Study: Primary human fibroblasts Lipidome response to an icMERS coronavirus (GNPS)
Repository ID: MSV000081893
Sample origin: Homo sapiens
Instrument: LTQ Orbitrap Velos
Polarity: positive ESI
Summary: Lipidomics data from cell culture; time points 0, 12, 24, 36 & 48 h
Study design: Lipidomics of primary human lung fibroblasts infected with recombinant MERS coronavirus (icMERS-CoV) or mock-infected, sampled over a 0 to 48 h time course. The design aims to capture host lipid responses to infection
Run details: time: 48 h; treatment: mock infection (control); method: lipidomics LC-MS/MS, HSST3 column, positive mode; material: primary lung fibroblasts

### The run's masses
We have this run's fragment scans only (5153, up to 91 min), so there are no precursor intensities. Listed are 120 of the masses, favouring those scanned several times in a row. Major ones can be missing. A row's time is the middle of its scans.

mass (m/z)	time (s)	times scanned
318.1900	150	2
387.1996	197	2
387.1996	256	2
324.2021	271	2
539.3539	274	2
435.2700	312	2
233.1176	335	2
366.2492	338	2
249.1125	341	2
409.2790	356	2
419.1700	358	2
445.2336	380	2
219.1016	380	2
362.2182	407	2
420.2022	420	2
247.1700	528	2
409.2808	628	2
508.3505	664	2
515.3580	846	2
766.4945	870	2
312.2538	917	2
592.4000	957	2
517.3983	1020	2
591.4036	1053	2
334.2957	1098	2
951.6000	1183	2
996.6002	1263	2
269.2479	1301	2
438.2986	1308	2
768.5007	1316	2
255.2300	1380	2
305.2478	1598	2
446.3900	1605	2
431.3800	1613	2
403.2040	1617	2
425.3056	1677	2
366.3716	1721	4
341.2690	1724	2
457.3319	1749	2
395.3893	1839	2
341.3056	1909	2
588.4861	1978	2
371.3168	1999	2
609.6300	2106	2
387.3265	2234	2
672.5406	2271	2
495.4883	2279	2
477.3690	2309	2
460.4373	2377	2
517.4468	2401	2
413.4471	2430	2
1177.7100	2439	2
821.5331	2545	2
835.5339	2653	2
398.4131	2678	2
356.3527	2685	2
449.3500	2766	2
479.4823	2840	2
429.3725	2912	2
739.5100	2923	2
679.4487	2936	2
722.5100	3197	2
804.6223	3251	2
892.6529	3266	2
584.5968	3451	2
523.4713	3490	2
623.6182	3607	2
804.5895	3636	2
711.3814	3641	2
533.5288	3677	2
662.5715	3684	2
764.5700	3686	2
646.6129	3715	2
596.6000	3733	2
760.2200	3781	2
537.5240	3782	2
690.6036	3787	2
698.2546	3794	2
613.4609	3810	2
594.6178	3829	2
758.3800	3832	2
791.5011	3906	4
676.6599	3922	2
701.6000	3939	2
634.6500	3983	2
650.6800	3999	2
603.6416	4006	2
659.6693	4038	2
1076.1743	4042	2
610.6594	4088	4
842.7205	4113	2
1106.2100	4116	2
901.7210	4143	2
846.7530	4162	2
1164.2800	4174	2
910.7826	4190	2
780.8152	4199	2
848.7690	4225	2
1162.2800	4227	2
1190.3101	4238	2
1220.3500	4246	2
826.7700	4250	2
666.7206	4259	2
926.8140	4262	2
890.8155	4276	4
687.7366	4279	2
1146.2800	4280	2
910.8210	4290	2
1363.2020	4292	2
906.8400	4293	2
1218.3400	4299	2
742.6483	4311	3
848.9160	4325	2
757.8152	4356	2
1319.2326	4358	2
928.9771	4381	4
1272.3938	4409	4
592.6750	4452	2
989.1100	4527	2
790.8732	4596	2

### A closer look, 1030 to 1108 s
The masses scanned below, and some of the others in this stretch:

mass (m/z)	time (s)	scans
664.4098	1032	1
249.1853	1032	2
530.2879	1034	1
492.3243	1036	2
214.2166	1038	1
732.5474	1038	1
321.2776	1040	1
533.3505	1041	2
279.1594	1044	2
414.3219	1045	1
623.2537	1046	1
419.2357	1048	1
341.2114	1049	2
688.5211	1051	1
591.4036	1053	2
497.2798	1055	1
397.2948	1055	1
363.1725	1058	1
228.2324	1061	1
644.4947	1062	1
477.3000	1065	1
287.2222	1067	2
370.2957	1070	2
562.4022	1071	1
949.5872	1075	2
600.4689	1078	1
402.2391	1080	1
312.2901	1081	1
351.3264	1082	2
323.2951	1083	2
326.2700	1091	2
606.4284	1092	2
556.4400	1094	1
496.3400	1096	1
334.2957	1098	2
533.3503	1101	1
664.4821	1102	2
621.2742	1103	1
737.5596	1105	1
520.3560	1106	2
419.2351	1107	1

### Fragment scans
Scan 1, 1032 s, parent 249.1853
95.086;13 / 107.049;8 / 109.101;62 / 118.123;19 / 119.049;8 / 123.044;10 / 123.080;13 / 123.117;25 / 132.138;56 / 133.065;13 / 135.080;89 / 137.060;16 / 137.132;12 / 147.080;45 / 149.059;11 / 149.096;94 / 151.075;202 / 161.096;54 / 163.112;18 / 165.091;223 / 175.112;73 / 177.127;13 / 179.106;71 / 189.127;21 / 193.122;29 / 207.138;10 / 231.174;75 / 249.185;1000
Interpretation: Likely formula C16H24O2 ([M+H]+, ion C16H25O2+). Likely class: Organooxygen compounds.

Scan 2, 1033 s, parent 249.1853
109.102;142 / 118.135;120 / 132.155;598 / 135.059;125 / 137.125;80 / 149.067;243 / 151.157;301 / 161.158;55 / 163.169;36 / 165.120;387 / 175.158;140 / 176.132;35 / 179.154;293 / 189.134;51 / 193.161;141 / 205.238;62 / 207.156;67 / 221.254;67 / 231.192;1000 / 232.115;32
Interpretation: Ion formula C16H25O2+; adduct and structure open. A better scan would help confirm this. Some main peaks are unassigned, so the spectrum may be mixed.

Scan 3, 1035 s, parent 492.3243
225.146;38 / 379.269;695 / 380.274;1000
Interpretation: Ranked ion formulas (unconfirmed): C27H46N3O3S+ 0.15. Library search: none.

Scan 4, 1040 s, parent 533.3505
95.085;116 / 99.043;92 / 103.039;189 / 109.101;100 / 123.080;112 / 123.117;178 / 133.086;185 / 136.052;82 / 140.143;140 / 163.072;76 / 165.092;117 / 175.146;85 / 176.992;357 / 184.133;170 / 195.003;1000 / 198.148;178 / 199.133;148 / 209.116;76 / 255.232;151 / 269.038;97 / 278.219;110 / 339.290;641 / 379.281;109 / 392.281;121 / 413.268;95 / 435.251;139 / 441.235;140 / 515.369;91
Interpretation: Fragments with one fitting formula: 165.092 C10H13O2+, 140.143 C9H18N+, 123.117 C9H15+, 103.039 C4H7O3+, 95.085 C7H11+. No formula scored well. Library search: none.

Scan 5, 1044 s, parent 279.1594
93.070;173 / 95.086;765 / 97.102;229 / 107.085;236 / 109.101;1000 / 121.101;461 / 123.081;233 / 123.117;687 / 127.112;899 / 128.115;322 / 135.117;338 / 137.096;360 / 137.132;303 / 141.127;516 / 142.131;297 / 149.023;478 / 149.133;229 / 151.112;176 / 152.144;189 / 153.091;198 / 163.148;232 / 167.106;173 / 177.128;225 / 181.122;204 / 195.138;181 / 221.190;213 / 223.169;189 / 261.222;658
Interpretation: Fragment formulas: 149.023 C8H5O3+, 141.127 C9H17O+, 127.112 C8H15O+, 123.117 C9H15+, 109.101 C8H13+, 95.086 C7H11+. Likely formula C16H22O4 ([M+H]+, ion C16H23O4+).

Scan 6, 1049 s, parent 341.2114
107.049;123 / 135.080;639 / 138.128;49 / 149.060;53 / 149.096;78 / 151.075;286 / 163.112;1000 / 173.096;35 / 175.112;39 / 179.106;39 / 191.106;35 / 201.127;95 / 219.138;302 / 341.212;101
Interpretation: Fragment formulas: 219.138 C14H19O2+, 163.112 C11H15O+, 151.075 C9H11O2+, 135.080 C9H11O+. Ion formula C22H29O3+; adduct and structure open.

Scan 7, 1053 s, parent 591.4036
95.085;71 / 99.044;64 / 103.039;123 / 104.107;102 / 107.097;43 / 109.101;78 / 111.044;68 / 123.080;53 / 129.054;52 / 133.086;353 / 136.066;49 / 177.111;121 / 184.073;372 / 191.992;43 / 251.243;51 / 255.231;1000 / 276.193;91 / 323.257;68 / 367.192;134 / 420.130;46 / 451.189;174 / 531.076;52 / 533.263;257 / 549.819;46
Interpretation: Fragments with one fitting formula: 109.101 C8H13+, 104.107 C5H14NO+, 103.039 C4H7O3+, 95.085 C7H11+. No formula scored well. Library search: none.

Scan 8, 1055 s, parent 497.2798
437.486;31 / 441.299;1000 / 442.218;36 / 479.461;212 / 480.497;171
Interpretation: Ranked ion formulas (unconfirmed): C30H42O4P+ 0.08. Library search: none.

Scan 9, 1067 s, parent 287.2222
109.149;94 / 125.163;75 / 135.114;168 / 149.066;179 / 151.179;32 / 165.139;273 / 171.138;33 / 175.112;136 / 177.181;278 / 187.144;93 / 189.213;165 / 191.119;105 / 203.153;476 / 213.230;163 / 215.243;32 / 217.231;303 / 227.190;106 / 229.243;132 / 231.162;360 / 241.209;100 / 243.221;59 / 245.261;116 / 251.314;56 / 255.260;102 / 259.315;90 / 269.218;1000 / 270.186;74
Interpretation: Tentative composition C16H31O4+. A better scan would help confirm this. Some main peaks are unassigned, so the spectrum may be mixed.

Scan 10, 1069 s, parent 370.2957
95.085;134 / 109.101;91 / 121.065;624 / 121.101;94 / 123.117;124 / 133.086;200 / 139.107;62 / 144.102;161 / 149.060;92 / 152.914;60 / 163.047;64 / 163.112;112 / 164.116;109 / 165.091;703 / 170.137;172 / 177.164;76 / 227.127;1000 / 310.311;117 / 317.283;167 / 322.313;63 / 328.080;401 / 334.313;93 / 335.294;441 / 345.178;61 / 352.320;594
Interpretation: Fragments with one fitting formula: 123.117 C9H15+, 121.101 C9H13+, 109.101 C8H13+, 95.085 C7H11+. Ranked ion formulas (unconfirmed): C21H40NO4+ 0.25. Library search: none.

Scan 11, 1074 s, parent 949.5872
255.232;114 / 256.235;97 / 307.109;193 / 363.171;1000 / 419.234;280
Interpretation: Tentative composition C56H87O8P2+.

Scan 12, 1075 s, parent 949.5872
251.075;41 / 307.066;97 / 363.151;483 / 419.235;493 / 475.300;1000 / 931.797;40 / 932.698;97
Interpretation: Tentative composition C56H87O8P2+. A better scan would help confirm this.

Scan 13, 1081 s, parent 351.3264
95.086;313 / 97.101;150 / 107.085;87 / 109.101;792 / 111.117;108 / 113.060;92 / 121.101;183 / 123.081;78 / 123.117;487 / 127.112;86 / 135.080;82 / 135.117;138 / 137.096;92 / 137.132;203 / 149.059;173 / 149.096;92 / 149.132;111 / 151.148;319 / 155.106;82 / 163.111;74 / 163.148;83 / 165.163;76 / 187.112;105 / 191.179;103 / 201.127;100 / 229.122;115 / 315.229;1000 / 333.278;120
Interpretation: Fragments: 151.148 C11H19+, 123.117 C9H15+, 109.101 C8H13+. Likely formula C23H42O2 ([M+H]+, ion C23H43O2+).

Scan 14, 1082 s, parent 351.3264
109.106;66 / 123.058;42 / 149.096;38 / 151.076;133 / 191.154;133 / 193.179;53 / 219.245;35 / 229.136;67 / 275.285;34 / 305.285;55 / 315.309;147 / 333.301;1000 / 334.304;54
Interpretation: Tentative composition C23H43O2+. A better scan would help confirm this. Some main peaks are unassigned, so the spectrum may be mixed.

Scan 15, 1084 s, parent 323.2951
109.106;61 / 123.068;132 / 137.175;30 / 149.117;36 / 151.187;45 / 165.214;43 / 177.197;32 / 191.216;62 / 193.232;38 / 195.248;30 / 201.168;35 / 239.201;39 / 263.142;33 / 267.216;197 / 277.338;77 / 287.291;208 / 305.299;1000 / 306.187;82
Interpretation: Ion formula C21H39O2+; adduct and structure open. A better scan would help confirm this. Some main peaks are unassigned, so the spectrum may be mixed.

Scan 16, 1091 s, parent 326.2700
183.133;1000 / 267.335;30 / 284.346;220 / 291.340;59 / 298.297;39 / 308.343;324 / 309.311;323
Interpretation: Tentative composition C19H36NO3+. A better scan would help confirm this. Some main peaks are unassigned, so the spectrum may be mixed.

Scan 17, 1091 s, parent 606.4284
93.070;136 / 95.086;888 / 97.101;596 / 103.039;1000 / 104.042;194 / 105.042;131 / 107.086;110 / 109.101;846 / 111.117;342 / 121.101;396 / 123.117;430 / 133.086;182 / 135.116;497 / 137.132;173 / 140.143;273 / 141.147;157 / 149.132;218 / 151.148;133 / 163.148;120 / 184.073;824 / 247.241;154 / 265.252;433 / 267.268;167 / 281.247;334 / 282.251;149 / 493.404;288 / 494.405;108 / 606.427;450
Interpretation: Fragments with one fitting formula: 135.116 C10H15+, 109.101 C8H13+, 103.039 C4H7O3+, 97.101 C7H13+, 95.086 C7H11+. Ranked ion formulas (unconfirmed): C35H61NO5P+ 0.14. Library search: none.

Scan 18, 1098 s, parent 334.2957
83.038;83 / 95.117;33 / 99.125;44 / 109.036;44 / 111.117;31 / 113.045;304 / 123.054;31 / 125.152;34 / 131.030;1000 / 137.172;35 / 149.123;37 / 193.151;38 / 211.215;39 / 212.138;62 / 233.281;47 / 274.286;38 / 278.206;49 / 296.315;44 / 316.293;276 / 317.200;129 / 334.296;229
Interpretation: Tentative composition C18H40NO4+. A better scan would help confirm this. Some main peaks are unassigned, so the spectrum may be mixed.

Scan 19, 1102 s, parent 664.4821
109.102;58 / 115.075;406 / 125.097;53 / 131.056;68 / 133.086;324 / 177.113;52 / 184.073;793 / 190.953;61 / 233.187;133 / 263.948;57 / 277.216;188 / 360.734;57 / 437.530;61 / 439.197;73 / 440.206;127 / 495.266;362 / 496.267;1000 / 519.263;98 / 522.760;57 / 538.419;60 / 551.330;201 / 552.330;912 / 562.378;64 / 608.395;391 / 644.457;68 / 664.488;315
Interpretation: Fragments with one fitting formula: 125.097 C8H13O+, 109.102 C8H13+. No formula scored well. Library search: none.

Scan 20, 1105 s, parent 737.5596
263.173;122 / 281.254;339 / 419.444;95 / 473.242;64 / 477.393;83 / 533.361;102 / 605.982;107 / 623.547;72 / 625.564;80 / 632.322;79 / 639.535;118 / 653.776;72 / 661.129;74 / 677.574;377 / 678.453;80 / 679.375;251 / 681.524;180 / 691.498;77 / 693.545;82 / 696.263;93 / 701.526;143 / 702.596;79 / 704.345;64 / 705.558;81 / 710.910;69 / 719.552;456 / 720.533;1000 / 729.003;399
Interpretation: Mass differences fit NH3 to 720.533, H2O to 719.552. No formula scored well. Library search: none.

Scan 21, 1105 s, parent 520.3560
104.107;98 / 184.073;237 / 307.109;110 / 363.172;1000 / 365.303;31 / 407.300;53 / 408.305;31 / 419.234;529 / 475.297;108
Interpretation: Mass differences fit C2H7N to 475.297. Assigned product ions: 419.234 C24H36O4P+, 363.172 C20H28O4P+, 184.073 C5H15NO4P+. Tentative composition C30H51NO4P+.

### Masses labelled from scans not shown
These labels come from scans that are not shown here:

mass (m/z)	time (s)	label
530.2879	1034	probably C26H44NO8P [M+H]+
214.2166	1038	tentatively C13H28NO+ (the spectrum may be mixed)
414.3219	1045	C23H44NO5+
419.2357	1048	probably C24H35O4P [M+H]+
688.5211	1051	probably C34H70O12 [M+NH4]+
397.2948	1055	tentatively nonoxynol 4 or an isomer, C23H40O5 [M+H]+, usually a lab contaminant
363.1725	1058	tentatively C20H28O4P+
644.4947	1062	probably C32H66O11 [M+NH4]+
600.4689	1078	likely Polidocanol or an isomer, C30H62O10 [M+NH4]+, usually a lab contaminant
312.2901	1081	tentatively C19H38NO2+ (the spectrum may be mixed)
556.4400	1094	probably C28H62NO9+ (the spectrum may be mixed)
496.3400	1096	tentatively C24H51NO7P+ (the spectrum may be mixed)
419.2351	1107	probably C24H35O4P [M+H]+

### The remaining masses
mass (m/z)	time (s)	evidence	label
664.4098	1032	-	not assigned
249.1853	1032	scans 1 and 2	probably C16H24O2 [M+H]+
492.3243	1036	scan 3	not assigned
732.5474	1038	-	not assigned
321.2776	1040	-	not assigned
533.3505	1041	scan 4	not assigned
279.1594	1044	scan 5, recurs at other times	probably C16H22O4 [M+H]+ (perhaps background, or a peak's tail)
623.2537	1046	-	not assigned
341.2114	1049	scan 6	C22H29O3+
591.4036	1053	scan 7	not assigned
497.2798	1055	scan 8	not assigned
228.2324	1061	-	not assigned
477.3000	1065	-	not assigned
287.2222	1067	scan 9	tentatively C16H31O4+ (the spectrum may be mixed)
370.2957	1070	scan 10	not assigned
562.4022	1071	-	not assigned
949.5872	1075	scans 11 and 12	tentatively C56H87O8P2+
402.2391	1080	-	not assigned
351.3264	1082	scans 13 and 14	probably C23H42O2 [M+H]+
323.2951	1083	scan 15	probably C21H39O2+ (the spectrum may be mixed)
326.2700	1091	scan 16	tentatively C19H36NO3+ (the spectrum may be mixed)
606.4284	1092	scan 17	not assigned
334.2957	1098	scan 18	tentatively C18H40NO4+ (the spectrum may be mixed)
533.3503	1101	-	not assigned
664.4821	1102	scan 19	not assigned
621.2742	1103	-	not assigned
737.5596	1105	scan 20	not assigned
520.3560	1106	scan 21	tentatively C30H51NO4P+